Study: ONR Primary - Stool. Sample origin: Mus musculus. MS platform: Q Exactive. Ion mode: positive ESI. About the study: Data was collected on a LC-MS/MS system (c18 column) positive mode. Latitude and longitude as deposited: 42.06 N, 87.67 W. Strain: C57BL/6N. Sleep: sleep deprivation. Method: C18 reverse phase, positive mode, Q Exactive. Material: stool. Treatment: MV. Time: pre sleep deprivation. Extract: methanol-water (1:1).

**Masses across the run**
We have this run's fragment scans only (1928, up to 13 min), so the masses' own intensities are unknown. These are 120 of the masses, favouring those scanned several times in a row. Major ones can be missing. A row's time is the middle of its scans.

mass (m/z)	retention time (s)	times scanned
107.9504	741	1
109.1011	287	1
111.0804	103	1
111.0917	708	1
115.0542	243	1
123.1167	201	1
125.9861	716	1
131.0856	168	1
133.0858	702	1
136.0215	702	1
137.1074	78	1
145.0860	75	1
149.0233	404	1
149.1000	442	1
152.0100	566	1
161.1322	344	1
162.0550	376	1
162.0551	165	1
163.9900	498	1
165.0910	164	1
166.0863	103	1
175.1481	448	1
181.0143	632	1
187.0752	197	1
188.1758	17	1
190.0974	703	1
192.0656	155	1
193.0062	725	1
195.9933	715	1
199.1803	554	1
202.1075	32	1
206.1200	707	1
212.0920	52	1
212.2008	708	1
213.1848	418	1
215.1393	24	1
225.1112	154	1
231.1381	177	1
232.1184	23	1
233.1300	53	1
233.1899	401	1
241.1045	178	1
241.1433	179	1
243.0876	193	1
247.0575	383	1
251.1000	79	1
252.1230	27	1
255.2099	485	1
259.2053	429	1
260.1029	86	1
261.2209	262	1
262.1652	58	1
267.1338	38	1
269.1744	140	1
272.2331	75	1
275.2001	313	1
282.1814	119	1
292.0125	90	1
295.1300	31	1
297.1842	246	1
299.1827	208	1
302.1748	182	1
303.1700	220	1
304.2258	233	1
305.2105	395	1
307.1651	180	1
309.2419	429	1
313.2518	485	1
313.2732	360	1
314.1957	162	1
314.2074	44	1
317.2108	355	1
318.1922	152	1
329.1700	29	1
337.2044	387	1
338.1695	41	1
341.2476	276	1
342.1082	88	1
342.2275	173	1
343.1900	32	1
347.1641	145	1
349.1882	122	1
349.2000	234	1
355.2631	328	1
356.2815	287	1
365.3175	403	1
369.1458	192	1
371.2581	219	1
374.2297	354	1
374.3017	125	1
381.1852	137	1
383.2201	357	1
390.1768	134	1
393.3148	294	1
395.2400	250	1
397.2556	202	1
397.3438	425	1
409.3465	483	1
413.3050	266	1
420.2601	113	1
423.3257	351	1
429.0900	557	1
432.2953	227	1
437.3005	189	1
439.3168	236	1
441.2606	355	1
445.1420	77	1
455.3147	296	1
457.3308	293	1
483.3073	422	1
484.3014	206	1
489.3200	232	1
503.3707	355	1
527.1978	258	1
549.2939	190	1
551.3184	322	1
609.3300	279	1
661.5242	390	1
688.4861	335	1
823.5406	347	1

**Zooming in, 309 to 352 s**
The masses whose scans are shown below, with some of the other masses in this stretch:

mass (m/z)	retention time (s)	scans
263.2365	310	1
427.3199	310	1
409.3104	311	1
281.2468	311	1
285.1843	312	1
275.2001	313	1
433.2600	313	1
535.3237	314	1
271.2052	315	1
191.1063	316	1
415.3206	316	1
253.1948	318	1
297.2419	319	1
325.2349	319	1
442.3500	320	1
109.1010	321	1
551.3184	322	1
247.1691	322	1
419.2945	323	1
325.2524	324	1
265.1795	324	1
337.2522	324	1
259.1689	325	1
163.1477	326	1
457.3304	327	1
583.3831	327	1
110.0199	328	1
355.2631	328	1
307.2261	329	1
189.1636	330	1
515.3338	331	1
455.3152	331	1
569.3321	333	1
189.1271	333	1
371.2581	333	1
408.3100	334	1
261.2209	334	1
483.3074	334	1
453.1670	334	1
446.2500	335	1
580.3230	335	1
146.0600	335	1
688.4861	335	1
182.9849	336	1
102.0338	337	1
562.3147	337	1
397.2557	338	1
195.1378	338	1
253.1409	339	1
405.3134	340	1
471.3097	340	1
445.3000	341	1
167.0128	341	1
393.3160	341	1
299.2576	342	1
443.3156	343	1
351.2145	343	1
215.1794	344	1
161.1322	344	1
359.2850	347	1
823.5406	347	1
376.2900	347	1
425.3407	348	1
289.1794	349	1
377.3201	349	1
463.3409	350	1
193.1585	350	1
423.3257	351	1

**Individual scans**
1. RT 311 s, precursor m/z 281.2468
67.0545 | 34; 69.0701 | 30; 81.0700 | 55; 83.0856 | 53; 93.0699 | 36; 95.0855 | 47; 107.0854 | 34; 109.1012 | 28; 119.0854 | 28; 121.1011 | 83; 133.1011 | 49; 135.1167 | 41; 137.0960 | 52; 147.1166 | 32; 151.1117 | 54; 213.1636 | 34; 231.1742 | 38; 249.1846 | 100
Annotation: Ion formula C18H33O2+; adduct and structure open. Class: Fatty Acyls.
Fragment ions:
  m/z 67.0545 C5H7+
  m/z 69.0701 C5H9+
  m/z 81.0700 C6H9+
  m/z 83.0856 C6H11+
  m/z 93.0699 C7H9+
  m/z 95.0855 C7H11+
  m/z 107.0854 C8H11+
  m/z 109.1012 C8H13+
  m/z 119.0854 C9H11+
  m/z 121.1011 C9H13+
  m/z 133.1011 C10H13+
  m/z 135.1167 C10H15+
  m/z 137.0960 C9H13O+
  m/z 147.1166 C11H15+
  m/z 151.1117 C10H15O+

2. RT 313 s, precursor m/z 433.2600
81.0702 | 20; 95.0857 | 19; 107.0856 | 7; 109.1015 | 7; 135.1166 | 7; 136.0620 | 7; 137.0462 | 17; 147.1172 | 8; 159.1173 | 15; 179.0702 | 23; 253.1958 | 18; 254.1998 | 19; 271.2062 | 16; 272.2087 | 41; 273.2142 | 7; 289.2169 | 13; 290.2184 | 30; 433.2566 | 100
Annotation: Losses from the precursor: C6H10O5 to 271.2062, C6H12O6 to 253.1958. Small ions: 159.1173 C12H15+, 147.1172 C11H15+, 135.1166 C10H15+, 109.1015 C8H13+, 107.0856 C8H11+, 95.0857 C7H11+, 81.0702 C6H9+.

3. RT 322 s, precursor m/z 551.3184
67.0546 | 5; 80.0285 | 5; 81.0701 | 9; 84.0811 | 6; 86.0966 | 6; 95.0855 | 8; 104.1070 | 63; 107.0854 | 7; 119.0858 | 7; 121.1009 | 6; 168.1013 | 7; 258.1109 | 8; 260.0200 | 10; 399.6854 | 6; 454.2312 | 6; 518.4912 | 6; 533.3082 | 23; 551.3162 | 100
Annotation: Tentative formulas, best first: C25H47N2O11+ 0.24. Losses from the precursor: H2O to 533.3082. Small ions: 121.1009 C9H13+, 119.0858 C9H11+, 107.0854 C8H11+, 104.1070 C5H14NO+, 95.0855 C7H11+, 86.0966 C5H12N+, 84.0811 C5H10N+, 81.0701 C6H9+, 67.0546 C5H7+. Commonly read as 104.1070 (choline), though other structures fit.

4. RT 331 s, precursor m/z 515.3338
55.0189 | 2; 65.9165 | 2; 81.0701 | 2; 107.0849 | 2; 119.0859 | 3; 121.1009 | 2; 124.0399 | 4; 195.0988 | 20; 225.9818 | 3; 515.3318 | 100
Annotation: Tentative composition C29H48NaO6+.
Fragment ions:
  m/z 81.0701 C6H9+
  m/z 107.0849 C8H11+
  m/z 119.0859 C9H11+
  m/z 121.1009 C9H13+
  m/z 195.0988 C9H16NaO3+
  m/z 515.3318 precursor
Ranked candidates for C29H48O6 [M+Na]+:
  CCC(OC)C(C)C1OC1C(O)C(C)C=CC=C(C)C1OC(=O)CC(O)CCC(C)CC=CC1C: 0.05
  28-Homodolicholide, CC=C(C(C)C)C(O)C(O)C(C)C1CCC2C3COC(=O)C4CC(O)C(O)CC4(C)C3CCC12C: 0.03
  CCCCCCC(C)CCCCCCCC(=O)CC(=O)OCCCc1cc(O)c(OC)c(OC)c1 (in silico): 0.03
  something else: 0.89

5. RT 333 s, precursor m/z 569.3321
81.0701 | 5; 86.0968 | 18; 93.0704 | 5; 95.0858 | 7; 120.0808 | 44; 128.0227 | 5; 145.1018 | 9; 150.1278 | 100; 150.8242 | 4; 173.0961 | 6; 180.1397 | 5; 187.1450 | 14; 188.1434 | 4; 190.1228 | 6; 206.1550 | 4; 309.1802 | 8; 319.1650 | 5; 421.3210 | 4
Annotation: Small ions: 150.1278 C10H16N+, 145.1018 C11H13+, 120.0808 C8H10N+, 95.0858 C7H11+, 93.0704 C7H9+, 86.0968 C5H12N+. Commonly read as 120.0808 (phenylalanine immonium), 86.0968 (leucine or isoleucine immonium), though other structures fit.

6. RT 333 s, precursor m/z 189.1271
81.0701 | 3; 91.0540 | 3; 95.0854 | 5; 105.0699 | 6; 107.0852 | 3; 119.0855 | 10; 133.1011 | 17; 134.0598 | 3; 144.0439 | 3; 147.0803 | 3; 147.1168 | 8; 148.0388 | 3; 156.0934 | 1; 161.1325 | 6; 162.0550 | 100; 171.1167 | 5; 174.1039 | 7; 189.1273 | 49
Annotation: Ion formula C13H17O+; adduct and structure open. Some main peaks are unassigned, so the spectrum may be mixed.

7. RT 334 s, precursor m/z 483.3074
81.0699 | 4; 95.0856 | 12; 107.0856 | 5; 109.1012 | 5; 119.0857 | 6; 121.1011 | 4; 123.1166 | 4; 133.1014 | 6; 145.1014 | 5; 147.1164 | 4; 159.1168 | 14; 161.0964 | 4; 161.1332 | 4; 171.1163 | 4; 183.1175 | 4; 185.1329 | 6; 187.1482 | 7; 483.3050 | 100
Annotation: Tentative formulas, best first: C23H48O8P+ 0.47; C25H43N2O7+ 0.10. Small ions: 171.1163 C13H15+, 161.1332 C12H17+, 159.1168 C12H15+, 147.1164 C11H15+, 145.1014 C11H13+, 133.1014 C10H13+, 123.1166 C9H15+, 121.1011 C9H13+, 119.0857 C9H11+, 109.1012 C8H13+, 107.0856 C8H11+, 95.0856 C7H11+, 81.0699 C6H9+.

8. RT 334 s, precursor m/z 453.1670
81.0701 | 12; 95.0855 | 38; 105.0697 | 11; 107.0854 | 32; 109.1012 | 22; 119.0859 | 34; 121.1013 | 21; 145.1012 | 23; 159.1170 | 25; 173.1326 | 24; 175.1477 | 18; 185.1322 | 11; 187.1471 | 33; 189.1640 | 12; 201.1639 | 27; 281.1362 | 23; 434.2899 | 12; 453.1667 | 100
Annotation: Tentative composition C24H30KO6+. A better scan would help confirm this.
Fragment ions:
  m/z 81.0701 C6H9+
  m/z 95.0855 C7H11+
  m/z 105.0697 C8H9+
  m/z 107.0854 C8H11+
  m/z 109.1012 C8H13+
  m/z 119.0859 C9H11+
  m/z 121.1013 C9H13+
  m/z 145.1012 C11H13+
  m/z 159.1170 C12H15+
  m/z 173.1326 C13H17+
  m/z 175.1477 C13H19+
  m/z 185.1322 C14H17+
  m/z 189.1640 C14H21+
  m/z 201.1639 C15H21+
  m/z 453.1667 precursor

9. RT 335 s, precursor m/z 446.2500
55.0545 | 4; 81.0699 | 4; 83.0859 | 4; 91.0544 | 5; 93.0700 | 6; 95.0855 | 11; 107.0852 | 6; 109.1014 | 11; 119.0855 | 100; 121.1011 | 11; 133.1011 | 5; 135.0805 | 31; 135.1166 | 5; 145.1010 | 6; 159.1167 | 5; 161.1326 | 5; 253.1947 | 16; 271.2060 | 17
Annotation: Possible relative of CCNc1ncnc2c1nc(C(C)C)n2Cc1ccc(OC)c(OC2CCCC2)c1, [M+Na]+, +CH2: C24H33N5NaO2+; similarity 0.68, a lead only. Tentative formulas, best first: C20H36N3O8+ 0.22; C29H36NOS+ 0.08. Small ions: 161.1326 C12H17+, 159.1167 C12H15+, 145.1010 C11H13+, 135.1166 C10H15+, 135.0805 C9H11O+, 121.1011 C9H13+, 119.0855 C9H11+, 109.1014 C8H13+, 107.0852 C8H11+, 95.0855 C7H11+, 93.0700 C7H9+.

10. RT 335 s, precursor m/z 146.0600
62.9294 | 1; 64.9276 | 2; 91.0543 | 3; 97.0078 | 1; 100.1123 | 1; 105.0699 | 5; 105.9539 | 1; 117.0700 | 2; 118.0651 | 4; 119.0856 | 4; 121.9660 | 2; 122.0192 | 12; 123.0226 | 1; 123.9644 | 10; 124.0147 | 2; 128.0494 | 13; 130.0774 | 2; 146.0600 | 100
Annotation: Ion formula C9H8NO+; adduct and structure open.

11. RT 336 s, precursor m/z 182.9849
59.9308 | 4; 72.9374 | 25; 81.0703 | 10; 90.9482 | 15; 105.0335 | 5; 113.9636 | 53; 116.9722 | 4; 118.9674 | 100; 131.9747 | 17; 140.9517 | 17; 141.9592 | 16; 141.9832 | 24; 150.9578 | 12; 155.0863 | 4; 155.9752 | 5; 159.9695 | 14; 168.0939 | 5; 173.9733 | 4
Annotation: Reads as inorganic or metal-containing ion.

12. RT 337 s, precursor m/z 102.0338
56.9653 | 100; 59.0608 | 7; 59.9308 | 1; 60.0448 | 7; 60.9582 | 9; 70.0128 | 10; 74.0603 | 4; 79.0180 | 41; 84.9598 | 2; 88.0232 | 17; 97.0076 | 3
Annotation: No confident match or formula.

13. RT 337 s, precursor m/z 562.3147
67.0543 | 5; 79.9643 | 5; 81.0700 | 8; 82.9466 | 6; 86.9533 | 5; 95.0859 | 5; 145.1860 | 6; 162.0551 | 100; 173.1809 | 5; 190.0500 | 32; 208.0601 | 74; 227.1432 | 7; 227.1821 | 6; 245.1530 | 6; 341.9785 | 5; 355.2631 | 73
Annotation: Tentative formulas, best first: C27H49NO9P+ 0.42; C34H44NO6+ 0.39. Small ions: 95.0859 C7H11+, 81.0700 C6H9+, 67.0543 C5H7+.

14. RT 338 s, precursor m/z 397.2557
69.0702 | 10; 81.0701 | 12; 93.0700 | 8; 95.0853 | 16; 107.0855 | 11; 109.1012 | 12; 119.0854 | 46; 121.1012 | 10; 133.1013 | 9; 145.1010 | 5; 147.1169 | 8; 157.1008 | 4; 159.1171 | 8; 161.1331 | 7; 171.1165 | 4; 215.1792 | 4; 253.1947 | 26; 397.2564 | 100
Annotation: Tentative composition C20H38NaO6+. This ion alone may not settle the call.
Fragment ions:
  m/z 69.0702 C5H9+
  m/z 81.0701 C6H9+
  m/z 93.0700 C7H9+
  m/z 95.0853 C7H11+
  m/z 107.0855 C8H11+
  m/z 109.1012 C8H13+
  m/z 119.0854 C9H11+
  m/z 121.1012 C9H13+
  m/z 133.1013 C10H13+
  m/z 145.1010 C11H13+
  m/z 147.1169 C11H15+
  m/z 157.1008 C12H13+
  m/z 159.1171 C12H15+
  m/z 161.1331 C12H17+
  m/z 171.1165 C13H15+
  m/z 215.1792 C16H23+
  m/z 253.1947 C19H25+
  m/z 397.2564 precursor

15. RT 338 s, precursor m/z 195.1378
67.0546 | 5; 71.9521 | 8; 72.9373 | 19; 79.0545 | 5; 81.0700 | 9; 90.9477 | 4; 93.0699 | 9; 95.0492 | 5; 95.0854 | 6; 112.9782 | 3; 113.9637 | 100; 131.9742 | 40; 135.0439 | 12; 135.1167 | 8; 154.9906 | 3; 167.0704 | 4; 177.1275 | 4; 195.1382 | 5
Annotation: Likely formula C12H18O2 ([M+H]+, ion C12H19O2+). Some main peaks are unassigned, so the spectrum may be mixed.

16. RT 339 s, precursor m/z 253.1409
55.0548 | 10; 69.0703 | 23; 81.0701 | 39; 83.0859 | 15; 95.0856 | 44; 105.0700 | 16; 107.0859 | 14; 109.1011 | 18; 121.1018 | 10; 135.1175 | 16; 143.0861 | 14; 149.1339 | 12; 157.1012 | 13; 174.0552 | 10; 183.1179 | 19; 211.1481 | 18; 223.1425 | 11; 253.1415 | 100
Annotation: Tentative composition C12H22NaO4+. This spectrum alone may not be enough to confirm it.
Fragment ions:
  m/z 55.0548 C4H7+
  m/z 69.0703 C5H9+
  m/z 81.0701 C6H9+
  m/z 83.0859 C6H11+
  m/z 95.0856 C7H11+
  m/z 105.0700 C8H9+
  m/z 107.0859 C8H11+
  m/z 109.1011 C8H13+
  m/z 121.1018 C9H13+
  m/z 135.1175 C10H15+
  m/z 143.0861 C11H11+
  m/z 157.1012 C12H13+
  m/z 253.1415 precursor

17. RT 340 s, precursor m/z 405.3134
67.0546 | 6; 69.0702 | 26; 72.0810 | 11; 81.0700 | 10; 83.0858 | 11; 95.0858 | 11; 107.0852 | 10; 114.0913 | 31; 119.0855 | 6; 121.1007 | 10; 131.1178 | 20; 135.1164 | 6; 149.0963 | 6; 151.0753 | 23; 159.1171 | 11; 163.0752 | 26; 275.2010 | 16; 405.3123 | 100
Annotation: Small ions: 159.1171 C12H15+, 149.0963 C10H13O+, 135.1164 C10H15+, 131.1178 C6H15N2O+, 121.1007 C9H13+, 119.0855 C9H11+, 114.0913 C6H12NO+, 107.0852 C8H11+, 95.0858 C7H11+, 83.0858 C6H11+, 81.0700 C6H9+, 72.0810 C4H10N+, 69.0702 C5H9+, 67.0546 C5H7+.

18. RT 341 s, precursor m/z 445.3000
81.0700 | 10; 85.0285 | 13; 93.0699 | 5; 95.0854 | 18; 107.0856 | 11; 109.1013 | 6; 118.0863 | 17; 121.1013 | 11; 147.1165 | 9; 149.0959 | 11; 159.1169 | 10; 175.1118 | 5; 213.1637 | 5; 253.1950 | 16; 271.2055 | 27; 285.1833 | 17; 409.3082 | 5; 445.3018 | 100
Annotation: Small ions: 159.1169 C12H15+, 147.1165 C11H15+, 121.1013 C9H13+, 118.0863 C5H12NO2+, 109.1013 C8H13+, 107.0856 C8H11+, 95.0854 C7H11+, 93.0699 C7H9+, 85.0285 C4H5O2+, 81.0700 C6H9+.

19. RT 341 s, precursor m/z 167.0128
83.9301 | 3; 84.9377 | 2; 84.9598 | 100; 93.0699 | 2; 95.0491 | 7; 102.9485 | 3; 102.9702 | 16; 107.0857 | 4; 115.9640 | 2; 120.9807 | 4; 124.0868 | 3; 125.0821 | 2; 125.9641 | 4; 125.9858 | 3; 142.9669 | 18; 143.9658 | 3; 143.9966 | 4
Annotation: Reads as inorganic or metal-containing ion.

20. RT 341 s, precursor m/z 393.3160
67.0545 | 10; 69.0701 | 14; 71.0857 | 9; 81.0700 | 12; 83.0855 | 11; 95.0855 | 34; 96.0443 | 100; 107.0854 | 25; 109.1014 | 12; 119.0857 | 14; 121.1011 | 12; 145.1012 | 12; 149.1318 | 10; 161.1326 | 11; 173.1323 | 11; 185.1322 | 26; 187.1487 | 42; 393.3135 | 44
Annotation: Tentative composition C28H41O+. This ion alone may not settle the call.
Fragment ions:
  m/z 67.0545 C5H7+
  m/z 69.0701 C5H9+
  m/z 71.0857 C5H11+
  m/z 81.0700 C6H9+
  m/z 83.0855 C6H11+
  m/z 95.0855 C7H11+
  m/z 107.0854 C8H11+
  m/z 109.1014 C8H13+
  m/z 119.0857 C9H11+
  m/z 121.1011 C9H13+
  m/z 145.1012 C11H13+
  m/z 149.1318 C11H17+
  m/z 161.1326 C12H17+
  m/z 173.1323 C13H17+
  m/z 185.1322 C14H17+
  m/z 187.1487 C14H19+
  m/z 393.3135 precursor

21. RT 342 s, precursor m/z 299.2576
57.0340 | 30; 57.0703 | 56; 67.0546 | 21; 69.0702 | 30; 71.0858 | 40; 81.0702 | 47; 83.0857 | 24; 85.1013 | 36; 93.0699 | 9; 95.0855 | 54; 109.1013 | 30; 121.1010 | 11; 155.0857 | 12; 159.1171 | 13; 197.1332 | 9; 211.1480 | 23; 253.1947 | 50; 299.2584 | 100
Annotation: Tentatively the lipid MG 15:0 (C18H36O4, [M+H-H2O]+).
Fragment ions:
  m/z 57.0340 C3H5O+
  m/z 57.0703 C4H9+
  m/z 67.0546 C5H7+
  m/z 69.0702 C5H9+
  m/z 71.0858 C5H11+
  m/z 81.0702 C6H9+
  m/z 83.0857 C6H11+
  m/z 85.1013 C6H13+
  m/z 93.0699 C7H9+
  m/z 95.0855 C7H11+
  m/z 109.1013 C8H13+
  m/z 121.1010 C9H13+
  m/z 159.1171 C12H15+
  m/z 299.2584 precursor

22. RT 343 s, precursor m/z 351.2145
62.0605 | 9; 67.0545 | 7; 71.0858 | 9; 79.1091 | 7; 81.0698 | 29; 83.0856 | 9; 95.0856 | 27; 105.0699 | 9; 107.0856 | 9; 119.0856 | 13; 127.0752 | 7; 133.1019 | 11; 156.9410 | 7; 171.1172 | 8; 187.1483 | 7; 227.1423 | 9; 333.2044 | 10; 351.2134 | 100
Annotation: Tentative composition C18H32NaO5+. This ion alone may not settle the call.
Fragment ions:
  m/z 67.0545 C5H7+
  m/z 71.0858 C5H11+
  m/z 81.0698 C6H9+
  m/z 83.0856 C6H11+
  m/z 95.0856 C7H11+
  m/z 105.0699 C8H9+
  m/z 107.0856 C8H11+
  m/z 119.0856 C9H11+
  m/z 127.0752 C7H11O2+
  m/z 133.1019 C10H13+
  m/z 171.1172 C13H15+
  m/z 187.1483 C14H19+
  m/z 227.1423 C16H19O+
  m/z 333.2044 C18H30NaO4+ (H2O lost)
  m/z 351.2134 precursor

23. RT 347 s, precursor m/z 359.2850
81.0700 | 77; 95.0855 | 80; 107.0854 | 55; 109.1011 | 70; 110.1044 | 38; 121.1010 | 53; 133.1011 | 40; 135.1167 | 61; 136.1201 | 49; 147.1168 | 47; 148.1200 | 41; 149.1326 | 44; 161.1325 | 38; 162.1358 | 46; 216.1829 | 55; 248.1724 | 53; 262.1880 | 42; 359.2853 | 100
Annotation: Small ions: 149.1326 C11H17+, 147.1168 C11H15+, 135.1167 C10H15+, 133.1011 C10H13+, 121.1010 C9H13+, 109.1011 C8H13+, 107.0854 C8H11+, 95.0855 C7H11+, 81.0700 C6H9+.

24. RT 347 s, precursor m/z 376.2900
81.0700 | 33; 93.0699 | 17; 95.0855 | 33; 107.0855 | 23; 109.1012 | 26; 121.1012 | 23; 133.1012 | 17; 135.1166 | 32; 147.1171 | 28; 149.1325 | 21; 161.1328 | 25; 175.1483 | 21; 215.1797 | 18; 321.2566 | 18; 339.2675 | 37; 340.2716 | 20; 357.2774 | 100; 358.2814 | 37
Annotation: Small ions: 161.1328 C12H17+, 149.1325 C11H17+, 147.1171 C11H15+, 135.1166 C10H15+, 133.1012 C10H13+, 121.1012 C9H13+, 109.1012 C8H13+, 107.0855 C8H11+, 95.0855 C7H11+, 93.0699 C7H9+, 81.0700 C6H9+.

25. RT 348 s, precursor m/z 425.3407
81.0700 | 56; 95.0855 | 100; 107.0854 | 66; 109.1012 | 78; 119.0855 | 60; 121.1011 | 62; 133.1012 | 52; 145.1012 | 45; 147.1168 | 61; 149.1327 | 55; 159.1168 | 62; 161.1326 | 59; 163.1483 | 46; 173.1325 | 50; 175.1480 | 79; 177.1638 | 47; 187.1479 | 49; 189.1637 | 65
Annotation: Small ions: 173.1325 C13H17+, 163.1483 C12H19+, 161.1326 C12H17+, 159.1168 C12H15+, 149.1327 C11H17+, 147.1168 C11H15+, 145.1012 C11H13+, 133.1012 C10H13+, 121.1011 C9H13+, 119.0855 C9H11+, 109.1012 C8H13+, 107.0854 C8H11+, 95.0855 C7H11+, 81.0700 C6H9+.

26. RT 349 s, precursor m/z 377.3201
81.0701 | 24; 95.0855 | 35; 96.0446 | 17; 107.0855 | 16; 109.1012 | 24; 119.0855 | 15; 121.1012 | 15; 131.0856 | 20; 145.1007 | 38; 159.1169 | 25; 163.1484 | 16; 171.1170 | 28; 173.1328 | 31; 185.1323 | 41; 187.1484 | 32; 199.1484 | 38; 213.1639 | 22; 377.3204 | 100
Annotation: Tentative composition C28H41+.
Fragment ions:
  m/z 81.0701 C6H9+
  m/z 95.0855 C7H11+
  m/z 107.0855 C8H11+
  m/z 109.1012 C8H13+
  m/z 119.0855 C9H11+
  m/z 121.1012 C9H13+
  m/z 131.0856 C10H11+
  m/z 145.1007 C11H13+
  m/z 159.1169 C12H15+
  m/z 163.1484 C12H19+
  m/z 171.1170 C13H15+
  m/z 173.1328 C13H17+
  m/z 185.1323 C14H17+
  m/z 187.1484 C14H19+
  m/z 199.1484 C15H19+
  m/z 213.1639 C16H21+
  m/z 377.3204 precursor

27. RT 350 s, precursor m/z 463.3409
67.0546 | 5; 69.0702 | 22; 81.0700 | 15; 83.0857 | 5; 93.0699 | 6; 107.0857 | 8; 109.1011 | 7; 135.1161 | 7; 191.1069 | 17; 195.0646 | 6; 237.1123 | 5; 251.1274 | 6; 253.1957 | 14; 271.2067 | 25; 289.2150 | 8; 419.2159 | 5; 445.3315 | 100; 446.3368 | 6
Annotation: Tentative composition C28H47O5+.
Fragment ions:
  m/z 67.0546 C5H7+
  m/z 69.0702 C5H9+
  m/z 81.0700 C6H9+
  m/z 83.0857 C6H11+
  m/z 93.0699 C7H9+
  m/z 107.0857 C8H11+
  m/z 109.1011 C8H13+
  m/z 135.1161 C10H15+
  m/z 191.1069 C12H15O2+
  m/z 195.0646 C10H11O4+
  m/z 237.1123 C13H17O4+
  m/z 251.1274 C14H19O4+
  m/z 253.1957 C19H25+
  m/z 271.2067 C19H27O+
  m/z 289.2150 C19H29O2+
  m/z 445.3315 C28H45O4+ (H2O lost)

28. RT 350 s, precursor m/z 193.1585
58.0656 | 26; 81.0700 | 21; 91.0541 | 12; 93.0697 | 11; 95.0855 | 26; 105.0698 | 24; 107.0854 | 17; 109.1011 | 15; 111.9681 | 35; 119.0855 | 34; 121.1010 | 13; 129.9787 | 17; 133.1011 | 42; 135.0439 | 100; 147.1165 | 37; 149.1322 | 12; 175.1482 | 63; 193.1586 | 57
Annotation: Likely formula C13H20O ([M+H]+, ion C13H21O+).
Fragment ions:
  m/z 81.0700 C6H9+
  m/z 91.0541 C7H7+
  m/z 93.0697 C7H9+
  m/z 95.0855 C7H11+ (C6H10O lost)
  m/z 105.0698 C8H9+ (C5H12O lost)
  m/z 107.0854 C8H11+ (C5H10O lost)
  m/z 109.1011 C8H13+ (C5H8O lost)
  m/z 119.0855 C9H11+ (C4H10O lost)
  m/z 121.1010 C9H13+ (C4H8O lost)
  m/z 133.1011 C10H13+ (C3H8O lost)
  m/z 147.1165 C11H15+ (C2H6O lost)
  m/z 149.1322 C11H17+ (C2H4O lost)
  m/z 175.1482 C13H19+ (H2O lost)
  m/z 193.1586 precursor

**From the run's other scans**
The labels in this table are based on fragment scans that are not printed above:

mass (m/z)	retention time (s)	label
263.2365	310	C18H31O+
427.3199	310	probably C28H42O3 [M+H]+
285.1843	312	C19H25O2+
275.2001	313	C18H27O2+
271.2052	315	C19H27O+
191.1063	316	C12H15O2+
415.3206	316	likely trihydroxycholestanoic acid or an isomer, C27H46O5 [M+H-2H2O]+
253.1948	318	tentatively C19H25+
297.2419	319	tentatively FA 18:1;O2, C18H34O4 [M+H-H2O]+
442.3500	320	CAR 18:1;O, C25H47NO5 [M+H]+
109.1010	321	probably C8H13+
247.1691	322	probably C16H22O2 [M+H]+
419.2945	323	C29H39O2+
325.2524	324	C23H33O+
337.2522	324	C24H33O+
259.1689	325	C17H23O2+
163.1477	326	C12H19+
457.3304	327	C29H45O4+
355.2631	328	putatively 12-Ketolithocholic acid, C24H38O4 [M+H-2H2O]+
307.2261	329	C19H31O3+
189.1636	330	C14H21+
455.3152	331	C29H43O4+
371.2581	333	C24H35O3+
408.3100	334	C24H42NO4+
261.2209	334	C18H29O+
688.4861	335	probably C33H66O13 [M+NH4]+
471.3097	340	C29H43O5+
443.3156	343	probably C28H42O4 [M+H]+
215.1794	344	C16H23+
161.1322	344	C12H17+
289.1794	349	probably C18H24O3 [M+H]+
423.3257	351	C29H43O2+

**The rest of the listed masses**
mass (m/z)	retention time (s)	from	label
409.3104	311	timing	probably [M+H-H2O]+ of the molecule that gives 427.3199 (C28H42O3)
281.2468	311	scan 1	C18H33O2+
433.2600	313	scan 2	unknown
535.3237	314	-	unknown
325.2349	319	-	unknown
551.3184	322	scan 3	unknown
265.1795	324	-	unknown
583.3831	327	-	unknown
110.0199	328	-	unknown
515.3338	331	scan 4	tentatively C29H48NaO6+
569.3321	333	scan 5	unknown
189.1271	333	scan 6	probably C13H17O+ (the spectrum may be mixed)
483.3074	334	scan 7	unknown
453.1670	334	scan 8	tentatively C24H30KO6+
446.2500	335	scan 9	unknown
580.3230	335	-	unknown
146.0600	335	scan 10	probably C9H8NO+
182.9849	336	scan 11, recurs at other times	probably an inorganic or metal-containing ion (perhaps background, or a peak's tail)
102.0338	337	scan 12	unknown
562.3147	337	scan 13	unknown
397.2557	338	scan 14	tentatively C20H38NaO6+
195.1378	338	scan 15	probably C12H18O2 [M+H]+ (the spectrum may be mixed)
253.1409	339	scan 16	tentatively C12H22NaO4+
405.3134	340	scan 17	unknown
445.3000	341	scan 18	unknown
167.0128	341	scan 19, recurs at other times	probably an inorganic or metal-containing ion (perhaps background, or a peak's tail)
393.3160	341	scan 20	tentatively C28H41O+
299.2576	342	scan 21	tentatively MG 15:0, C18H36O4 [M+H-H2O]+
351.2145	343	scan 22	tentatively C18H32NaO5+
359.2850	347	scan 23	unknown
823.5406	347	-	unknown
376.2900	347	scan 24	unknown
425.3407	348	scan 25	unknown
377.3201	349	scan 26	tentatively C28H41+
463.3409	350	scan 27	tentatively C28H47O5+
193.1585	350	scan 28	probably C13H20O [M+H]+

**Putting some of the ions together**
- At 310 s, 2 masses probably come from one molecule, C28H42O3: 427.3199 [M+H]+ and 409.3104 [M+H-H2O]+.